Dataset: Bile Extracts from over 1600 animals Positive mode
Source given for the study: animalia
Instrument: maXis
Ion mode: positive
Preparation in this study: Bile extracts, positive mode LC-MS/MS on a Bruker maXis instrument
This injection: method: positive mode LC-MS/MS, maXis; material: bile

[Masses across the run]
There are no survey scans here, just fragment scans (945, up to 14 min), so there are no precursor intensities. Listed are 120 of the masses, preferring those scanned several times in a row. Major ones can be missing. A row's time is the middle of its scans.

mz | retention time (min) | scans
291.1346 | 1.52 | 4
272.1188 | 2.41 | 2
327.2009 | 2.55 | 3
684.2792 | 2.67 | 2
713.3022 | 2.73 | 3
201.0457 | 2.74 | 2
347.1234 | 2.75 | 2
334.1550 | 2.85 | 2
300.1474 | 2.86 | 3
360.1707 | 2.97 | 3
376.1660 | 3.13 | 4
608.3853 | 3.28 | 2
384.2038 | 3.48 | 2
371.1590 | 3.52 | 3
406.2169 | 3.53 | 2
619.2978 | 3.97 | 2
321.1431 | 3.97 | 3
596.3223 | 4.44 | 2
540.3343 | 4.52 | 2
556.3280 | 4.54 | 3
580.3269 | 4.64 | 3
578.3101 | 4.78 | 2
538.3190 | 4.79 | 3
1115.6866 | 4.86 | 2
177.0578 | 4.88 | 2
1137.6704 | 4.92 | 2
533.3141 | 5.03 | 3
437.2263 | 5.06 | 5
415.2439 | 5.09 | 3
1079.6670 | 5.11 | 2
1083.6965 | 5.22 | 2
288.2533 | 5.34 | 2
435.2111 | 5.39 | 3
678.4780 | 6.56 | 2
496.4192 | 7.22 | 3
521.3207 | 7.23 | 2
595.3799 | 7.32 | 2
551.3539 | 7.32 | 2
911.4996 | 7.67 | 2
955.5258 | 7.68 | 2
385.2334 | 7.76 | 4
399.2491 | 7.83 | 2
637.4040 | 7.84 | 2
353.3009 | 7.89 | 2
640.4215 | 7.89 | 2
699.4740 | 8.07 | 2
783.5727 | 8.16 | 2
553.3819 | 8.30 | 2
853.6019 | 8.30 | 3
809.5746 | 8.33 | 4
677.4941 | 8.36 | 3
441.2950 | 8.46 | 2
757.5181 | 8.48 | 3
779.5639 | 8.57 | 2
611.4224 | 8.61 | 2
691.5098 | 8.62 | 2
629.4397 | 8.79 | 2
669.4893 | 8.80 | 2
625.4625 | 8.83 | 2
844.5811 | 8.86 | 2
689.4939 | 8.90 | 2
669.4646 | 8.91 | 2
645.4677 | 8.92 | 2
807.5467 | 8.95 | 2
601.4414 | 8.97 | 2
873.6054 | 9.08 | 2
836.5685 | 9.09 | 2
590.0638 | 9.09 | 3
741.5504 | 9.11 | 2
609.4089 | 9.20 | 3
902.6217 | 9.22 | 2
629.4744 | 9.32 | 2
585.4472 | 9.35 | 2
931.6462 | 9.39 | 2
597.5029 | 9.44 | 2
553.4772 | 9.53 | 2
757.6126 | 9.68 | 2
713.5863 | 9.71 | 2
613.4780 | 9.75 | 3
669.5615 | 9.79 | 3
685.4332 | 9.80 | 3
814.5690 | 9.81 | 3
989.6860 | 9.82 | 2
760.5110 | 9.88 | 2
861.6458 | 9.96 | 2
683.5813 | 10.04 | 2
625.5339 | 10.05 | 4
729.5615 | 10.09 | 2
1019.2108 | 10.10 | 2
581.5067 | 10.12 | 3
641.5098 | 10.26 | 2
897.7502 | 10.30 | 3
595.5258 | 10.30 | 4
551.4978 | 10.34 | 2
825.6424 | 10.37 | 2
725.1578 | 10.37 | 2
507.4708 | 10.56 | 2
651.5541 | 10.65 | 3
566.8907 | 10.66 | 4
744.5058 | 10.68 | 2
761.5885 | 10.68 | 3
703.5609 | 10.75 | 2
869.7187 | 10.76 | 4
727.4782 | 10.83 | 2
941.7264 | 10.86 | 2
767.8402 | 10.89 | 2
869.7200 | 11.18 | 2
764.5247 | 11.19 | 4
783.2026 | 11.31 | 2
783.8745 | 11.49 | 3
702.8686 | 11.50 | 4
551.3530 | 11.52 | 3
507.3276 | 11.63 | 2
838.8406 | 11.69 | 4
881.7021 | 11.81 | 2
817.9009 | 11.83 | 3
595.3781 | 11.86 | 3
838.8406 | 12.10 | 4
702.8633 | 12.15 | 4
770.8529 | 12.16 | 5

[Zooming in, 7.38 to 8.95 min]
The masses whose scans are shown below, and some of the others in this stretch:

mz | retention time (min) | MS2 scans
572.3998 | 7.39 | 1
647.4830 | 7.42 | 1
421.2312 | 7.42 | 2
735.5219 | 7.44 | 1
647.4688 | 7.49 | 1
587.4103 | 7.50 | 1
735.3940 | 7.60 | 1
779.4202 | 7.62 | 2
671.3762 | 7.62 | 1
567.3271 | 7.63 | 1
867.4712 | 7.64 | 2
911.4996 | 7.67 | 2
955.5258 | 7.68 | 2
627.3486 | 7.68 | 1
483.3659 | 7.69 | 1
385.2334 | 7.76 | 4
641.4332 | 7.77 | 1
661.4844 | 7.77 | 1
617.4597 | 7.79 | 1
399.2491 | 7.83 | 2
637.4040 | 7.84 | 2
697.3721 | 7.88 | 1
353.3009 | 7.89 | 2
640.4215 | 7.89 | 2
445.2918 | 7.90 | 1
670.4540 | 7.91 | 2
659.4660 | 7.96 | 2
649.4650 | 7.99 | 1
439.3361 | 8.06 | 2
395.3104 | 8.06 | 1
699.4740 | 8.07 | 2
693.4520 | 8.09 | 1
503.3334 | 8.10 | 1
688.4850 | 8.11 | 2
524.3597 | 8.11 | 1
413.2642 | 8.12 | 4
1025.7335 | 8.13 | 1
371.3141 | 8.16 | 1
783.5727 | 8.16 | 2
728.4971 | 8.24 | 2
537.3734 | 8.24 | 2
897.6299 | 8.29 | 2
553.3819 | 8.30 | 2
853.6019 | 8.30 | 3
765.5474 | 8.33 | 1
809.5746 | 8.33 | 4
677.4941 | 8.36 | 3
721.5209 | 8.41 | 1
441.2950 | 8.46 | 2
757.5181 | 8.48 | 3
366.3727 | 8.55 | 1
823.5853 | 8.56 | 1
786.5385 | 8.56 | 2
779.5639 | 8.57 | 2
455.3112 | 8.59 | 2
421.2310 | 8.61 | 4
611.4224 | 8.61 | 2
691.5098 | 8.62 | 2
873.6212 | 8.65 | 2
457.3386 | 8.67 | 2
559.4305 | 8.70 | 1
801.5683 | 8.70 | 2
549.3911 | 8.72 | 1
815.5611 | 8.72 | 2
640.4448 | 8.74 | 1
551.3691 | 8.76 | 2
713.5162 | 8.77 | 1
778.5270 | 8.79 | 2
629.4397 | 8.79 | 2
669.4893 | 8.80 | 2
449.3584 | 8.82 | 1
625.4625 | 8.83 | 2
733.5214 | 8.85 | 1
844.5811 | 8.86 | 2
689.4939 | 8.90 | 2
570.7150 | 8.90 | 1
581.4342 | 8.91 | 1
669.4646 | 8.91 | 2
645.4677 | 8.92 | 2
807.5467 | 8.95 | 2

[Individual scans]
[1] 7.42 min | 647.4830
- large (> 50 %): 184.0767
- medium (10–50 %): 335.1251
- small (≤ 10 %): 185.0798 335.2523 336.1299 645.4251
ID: Tentative formulas, best first: C34H67N2O9+ 0.10.

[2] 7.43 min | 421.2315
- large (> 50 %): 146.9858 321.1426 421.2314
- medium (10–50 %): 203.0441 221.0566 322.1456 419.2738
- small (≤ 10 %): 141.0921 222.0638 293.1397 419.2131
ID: Peaks explained: 321.1426 C12H27NaO6P+, 203.0441 C6H13NaO4P+, 141.0921 C8H13O2+. Ion C18H39NaO7P+, likely [M+Na]+ of C18H39O7P; structure open.

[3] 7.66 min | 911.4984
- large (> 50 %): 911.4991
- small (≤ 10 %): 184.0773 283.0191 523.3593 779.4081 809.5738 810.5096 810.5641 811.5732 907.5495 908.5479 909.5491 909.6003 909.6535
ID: Tentative composition C50H80KO10S+. Another ion of the same compound would help confirm this. (p = 0.61)

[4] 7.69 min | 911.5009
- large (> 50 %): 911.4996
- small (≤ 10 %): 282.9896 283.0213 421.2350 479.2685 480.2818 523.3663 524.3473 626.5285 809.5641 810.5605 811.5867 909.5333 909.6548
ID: Tentative composition C50H80KO10S+. Another ion of the same compound would help confirm this. (p = 0.70)

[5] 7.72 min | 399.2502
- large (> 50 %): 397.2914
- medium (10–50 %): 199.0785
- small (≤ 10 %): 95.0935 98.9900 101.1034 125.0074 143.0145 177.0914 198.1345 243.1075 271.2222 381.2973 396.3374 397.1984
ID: Tentative composition C18H40O7P+. Much of the strong signal is not assigned to this ion.

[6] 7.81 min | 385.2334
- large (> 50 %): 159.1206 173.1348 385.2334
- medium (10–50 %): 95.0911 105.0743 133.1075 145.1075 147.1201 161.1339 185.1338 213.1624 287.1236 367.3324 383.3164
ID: Not annotated.

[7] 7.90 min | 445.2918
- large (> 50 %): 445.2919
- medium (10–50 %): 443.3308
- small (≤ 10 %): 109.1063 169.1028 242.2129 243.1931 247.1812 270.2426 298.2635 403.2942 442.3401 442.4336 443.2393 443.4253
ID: Neutral losses: C8H13NO5 to 242.2129.

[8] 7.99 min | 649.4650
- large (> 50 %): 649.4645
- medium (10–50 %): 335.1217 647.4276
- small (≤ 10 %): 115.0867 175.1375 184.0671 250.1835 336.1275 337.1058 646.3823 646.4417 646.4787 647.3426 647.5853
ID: Fragments with one fitting formula: 115.0867 C5H11N2O+.

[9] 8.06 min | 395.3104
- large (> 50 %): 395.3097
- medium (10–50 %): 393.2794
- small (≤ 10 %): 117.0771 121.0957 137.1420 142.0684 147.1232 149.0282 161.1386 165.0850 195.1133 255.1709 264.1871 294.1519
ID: Fragments with one fitting formula: 161.1386 C6H17N4O+, 147.1232 C5H15N4O+, 121.0957 C4H13N2O2+.

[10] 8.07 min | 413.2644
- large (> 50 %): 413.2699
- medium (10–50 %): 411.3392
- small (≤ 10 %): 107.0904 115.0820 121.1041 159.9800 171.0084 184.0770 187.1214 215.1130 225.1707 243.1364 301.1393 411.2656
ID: Ion formula C24H38NaO4+; adduct and structure open. This scan alone may not settle the call.

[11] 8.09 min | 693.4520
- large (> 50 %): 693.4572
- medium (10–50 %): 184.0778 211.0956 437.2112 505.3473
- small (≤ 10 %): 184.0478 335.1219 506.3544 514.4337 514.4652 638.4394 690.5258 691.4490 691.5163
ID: Ion formula C37H66NaO10+; adduct and structure open. (p = 0.97) Likely class: Glycerolipids. This scan alone may not settle the call.

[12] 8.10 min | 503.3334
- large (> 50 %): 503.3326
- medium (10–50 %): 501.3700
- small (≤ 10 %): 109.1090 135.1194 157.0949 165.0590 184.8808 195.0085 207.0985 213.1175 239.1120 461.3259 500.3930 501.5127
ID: Neutral losses: C2H2O to 461.3259.

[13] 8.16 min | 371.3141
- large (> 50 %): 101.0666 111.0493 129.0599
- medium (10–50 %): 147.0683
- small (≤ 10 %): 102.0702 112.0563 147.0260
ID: Ion formula C22H43O4+; adduct and structure open. This scan alone may not settle the call. Much of the strong signal is not assigned to this ion.

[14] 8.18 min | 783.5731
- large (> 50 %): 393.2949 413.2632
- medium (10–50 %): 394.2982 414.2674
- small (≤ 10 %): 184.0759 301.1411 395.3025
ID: Tentative composition C44H81NO8P+. The selected precursor is its M+1 isotope peak. (p = 0.73)

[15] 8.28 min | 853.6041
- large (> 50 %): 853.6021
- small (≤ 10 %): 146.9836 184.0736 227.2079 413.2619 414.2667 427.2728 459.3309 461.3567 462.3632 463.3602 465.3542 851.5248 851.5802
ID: Tentative composition C47H86N2O9P+.

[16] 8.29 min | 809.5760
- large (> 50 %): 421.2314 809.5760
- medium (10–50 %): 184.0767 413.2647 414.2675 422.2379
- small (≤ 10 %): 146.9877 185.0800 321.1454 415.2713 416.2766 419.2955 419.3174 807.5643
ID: Tentative composition C45H82N2O8P+. This scan alone may not settle the call. (p = 0.82)

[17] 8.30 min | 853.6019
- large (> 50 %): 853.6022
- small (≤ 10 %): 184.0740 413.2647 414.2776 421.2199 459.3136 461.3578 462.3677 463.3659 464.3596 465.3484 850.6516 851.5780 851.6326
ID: Tentative composition C47H86N2O9P+.

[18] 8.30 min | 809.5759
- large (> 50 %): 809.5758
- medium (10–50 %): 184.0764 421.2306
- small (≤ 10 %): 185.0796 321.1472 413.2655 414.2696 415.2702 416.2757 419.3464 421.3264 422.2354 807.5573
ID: Ion C45H82N2O8P+, likely [M+H]+ of C45H81N2O8P; structure open. This scan alone may not settle the call. (p = 0.71)

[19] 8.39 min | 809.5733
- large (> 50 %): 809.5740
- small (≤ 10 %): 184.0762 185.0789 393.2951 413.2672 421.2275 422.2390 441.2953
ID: Ion C45H82N2O8P+, likely [M+H]+ of C45H81N2O8P; structure open. This scan alone may not settle the call. (p = 0.71)

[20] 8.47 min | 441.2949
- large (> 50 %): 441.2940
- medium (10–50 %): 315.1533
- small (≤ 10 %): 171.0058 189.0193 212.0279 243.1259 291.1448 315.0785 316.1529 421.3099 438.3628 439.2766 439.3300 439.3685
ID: Ion C26H42NaO4+, likely [M+Na]+ of C26H42O4; structure open. This scan alone may not settle the call. (p = 0.72).
Chance of each structure for C26H42O4 [M+Na]+: Diisononyl phthalate, CC(C)CCCCCCOC(=O)c1ccccc1C(=O)OCCCCCCC(C)C, p=33%; bis(4,6-dimethylheptyl) benzene-1,2-dicarboxylate, CC(C)CC(C)CCCOC(=O)c1ccccc1C(=O)OCCCC(C)CC(C)C, p=4%; Bis(3,5,5-trimethylhexyl) phthalate, CC(CCOC(=O)c1ccccc1C(=O)OCCC(C)CC(C)(C)C)CC(C)(C)C, p=3%; none of these, p=60%

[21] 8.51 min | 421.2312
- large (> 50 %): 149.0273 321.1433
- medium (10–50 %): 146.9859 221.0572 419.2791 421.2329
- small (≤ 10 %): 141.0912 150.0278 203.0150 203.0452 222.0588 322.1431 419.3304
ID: Assigned ions: 321.1433 C12H27NaO6P+, 141.0912 C8H13O2+. Ion formula C18H39NaO7P+; adduct and structure open. Much of the strong signal is not assigned to this ion.

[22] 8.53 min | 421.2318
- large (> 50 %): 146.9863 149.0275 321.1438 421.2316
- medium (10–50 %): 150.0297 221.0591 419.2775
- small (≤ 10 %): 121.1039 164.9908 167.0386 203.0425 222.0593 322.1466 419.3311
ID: Assigned product ions: 321.1438 C12H27NaO6P+, 203.0425 C6H13NaO4P+, 164.9908 C2H7NaO5P+. Ion formula C18H39NaO7P+; adduct and structure open.

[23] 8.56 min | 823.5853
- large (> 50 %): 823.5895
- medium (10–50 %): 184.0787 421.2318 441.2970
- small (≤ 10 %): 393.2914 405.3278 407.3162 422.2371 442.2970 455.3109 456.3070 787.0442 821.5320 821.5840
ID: Tentative composition C46H84N2O8P+. This scan alone may not settle the call.

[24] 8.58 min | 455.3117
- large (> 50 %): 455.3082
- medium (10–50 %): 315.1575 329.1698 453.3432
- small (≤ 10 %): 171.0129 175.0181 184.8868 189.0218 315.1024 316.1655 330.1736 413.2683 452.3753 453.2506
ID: Neutral losses: C3H6 to 413.2683.

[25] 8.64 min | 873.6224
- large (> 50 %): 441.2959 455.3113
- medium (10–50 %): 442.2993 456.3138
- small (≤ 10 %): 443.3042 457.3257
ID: Tentative composition C47H92KN2NaO6P+. Another ion of the same compound would help confirm this.

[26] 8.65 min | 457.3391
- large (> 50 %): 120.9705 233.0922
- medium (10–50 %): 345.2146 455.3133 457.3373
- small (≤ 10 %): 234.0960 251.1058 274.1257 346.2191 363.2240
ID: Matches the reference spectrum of Tris(2-ethylhexyl)phosphate. Formula C24H51O4P, ion [M+Na]+, structure CCCCC(CC)COP(=O)(OCC(CC)CCCC)OCC(CC)CCCC.

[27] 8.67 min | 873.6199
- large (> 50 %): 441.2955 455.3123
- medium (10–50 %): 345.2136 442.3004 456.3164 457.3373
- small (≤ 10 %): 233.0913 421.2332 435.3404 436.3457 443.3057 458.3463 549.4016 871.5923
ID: Tentative composition C47H92KN2NaO6P+. Another ion of the same compound would help confirm this.

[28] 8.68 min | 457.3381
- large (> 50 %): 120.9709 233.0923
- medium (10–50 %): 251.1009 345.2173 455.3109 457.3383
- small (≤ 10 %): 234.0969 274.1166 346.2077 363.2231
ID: [M+Na]+ of C24H51O4P, probably Tris(2-ethylhexyl)phosphate, CCCCC(CC)COP(=O)(OCC(CC)CCCC)OCC(CC)CCCC.

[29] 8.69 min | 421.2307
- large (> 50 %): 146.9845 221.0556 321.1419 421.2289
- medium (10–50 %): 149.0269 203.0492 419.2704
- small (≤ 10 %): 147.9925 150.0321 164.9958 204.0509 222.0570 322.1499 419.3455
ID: Assigned product ions: 321.1419 C12H27NaO6P+, 146.9845 C4H4O4P+. Tentatively Tri(butoxyethyl)phosphate, CCCCOCCOP(=O)(OCCOCCCC)OCCOCCCC (C18H39O7P, [M+Na]+). (p = 0.63).
Chance of each structure for C18H39O7P [M+Na]+: Tri(butoxyethyl)phosphate, CCCCOCCOP(=O)(OCCOCCCC)OCCOCCCC, p=63%; tris[2-(2-methylpropoxy)ethyl] phosphate, CC(C)COCCOP(=O)(OCCOCC(C)C)OCCOCC(C)C, p=9%; tris(6-hydroxyhexyl) phosphate, O=P(OCCCCCCO)(OCCCCCCO)OCCCCCCO, p=7%; tris(2-butan-2-yloxyethyl) phosphate, CCC(C)OCCOP(=O)(OCCOC(C)CC)OCCOC(C)CC, p=3%; none of these, p=18%

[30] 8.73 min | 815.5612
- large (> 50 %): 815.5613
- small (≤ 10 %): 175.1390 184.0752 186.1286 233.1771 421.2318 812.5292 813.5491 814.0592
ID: Tentative composition C46H81NaO8P+. Another ion of the same compound would help confirm this.

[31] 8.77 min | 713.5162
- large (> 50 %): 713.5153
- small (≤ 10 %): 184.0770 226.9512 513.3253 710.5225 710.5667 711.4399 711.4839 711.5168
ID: Tentative composition C39H74N2O7P+. Another ion of the same compound would help confirm this.

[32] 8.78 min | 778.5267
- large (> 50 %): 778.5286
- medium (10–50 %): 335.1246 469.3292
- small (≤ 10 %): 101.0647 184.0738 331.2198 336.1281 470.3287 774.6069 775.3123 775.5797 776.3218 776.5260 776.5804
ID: Tentative composition C44H75NO8P+. The selected precursor is its M+2 isotope peak. (p = 0.51)

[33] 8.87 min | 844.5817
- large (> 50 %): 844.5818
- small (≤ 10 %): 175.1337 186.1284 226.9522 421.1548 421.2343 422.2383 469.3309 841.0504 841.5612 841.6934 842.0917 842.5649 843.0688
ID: Ion formula C47H84NNaO8P+; adduct and structure open. Another ion of the same compound would help confirm this.

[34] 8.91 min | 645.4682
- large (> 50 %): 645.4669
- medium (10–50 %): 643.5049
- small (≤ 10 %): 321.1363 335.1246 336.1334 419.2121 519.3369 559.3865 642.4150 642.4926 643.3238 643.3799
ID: Tentative composition C37H66NaO7+. This scan alone may not settle the call.

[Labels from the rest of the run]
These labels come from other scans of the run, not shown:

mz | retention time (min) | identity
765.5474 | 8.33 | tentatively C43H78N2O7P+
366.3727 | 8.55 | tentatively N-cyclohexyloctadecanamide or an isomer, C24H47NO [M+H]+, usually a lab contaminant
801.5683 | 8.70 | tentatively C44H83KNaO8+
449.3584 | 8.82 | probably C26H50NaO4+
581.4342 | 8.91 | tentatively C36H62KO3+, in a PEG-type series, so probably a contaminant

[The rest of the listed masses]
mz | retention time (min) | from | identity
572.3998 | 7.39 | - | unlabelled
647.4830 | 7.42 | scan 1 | unlabelled
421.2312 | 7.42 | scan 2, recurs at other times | probably C18H39O7P [M+Na]+ (perhaps background, or a peak's tail)
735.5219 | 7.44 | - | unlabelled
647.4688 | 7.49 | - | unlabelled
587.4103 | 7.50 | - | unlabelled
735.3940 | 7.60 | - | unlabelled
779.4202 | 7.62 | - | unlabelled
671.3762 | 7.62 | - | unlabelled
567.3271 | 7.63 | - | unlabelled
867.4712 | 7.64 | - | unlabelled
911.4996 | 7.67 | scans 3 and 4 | tentatively C50H80KO10S+
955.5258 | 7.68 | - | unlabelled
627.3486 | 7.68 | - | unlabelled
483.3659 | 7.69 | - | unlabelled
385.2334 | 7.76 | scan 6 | unlabelled
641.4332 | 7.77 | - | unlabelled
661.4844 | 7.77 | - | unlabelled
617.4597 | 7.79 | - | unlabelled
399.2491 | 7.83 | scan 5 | tentatively C18H40O7P+ (the spectrum may be mixed)
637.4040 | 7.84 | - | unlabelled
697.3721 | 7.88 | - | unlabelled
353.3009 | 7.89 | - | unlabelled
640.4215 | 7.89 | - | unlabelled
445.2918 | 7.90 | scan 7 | unlabelled
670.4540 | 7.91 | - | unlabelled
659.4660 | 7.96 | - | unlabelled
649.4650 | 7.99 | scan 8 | unlabelled
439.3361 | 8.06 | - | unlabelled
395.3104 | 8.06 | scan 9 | unlabelled
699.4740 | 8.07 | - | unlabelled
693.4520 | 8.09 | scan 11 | probably C37H66NaO10+
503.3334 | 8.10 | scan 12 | unlabelled
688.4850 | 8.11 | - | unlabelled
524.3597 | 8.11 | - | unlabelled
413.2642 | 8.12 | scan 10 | probably C24H38NaO4+
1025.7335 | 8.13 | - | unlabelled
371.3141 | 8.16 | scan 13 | probably C22H43O4+ (the spectrum may be mixed)
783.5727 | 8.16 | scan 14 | perhaps an isotope peak of C44H81NO8P+
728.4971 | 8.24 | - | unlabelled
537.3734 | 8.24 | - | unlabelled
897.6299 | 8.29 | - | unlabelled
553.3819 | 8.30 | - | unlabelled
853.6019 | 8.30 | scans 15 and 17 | tentatively C47H86N2O9P+
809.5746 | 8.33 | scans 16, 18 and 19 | probably C45H81N2O8P [M+H]+
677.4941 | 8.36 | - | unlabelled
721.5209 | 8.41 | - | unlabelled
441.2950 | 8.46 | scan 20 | probably C26H42O4 [M+Na]+
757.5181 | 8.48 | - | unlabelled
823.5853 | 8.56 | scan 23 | tentatively C46H84N2O8P+
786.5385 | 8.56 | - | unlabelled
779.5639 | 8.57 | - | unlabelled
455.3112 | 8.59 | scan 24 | unlabelled
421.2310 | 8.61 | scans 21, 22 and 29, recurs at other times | tentatively Tri(butoxyethyl)phosphate, C18H39O7P [M+Na]+, usually a lab contaminant (perhaps background, or a peak's tail)
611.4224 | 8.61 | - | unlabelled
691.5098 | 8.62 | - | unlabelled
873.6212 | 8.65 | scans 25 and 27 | tentatively C47H92KN2NaO6P+
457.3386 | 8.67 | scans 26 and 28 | putatively Tris(2-ethylhexyl)phosphate, C24H51O4P [M+Na]+, usually a lab contaminant
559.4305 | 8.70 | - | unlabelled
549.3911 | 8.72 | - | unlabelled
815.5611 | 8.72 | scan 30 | tentatively C46H81NaO8P+
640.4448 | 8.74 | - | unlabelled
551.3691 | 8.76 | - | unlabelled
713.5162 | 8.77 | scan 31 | tentatively C39H74N2O7P+
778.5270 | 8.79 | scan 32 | perhaps an isotope peak of C44H75NO8P+
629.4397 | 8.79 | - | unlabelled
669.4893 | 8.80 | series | likely an ethoxylated polymer, one of a series with steps of C2H4O
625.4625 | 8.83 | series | likely an ethoxylated polymer, one of a series with steps of C2H4O
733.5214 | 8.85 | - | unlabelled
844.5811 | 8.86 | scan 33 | probably C47H84NNaO8P+
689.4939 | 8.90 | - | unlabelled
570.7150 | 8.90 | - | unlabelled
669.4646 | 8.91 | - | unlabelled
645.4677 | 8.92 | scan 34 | tentatively C37H66NaO7+
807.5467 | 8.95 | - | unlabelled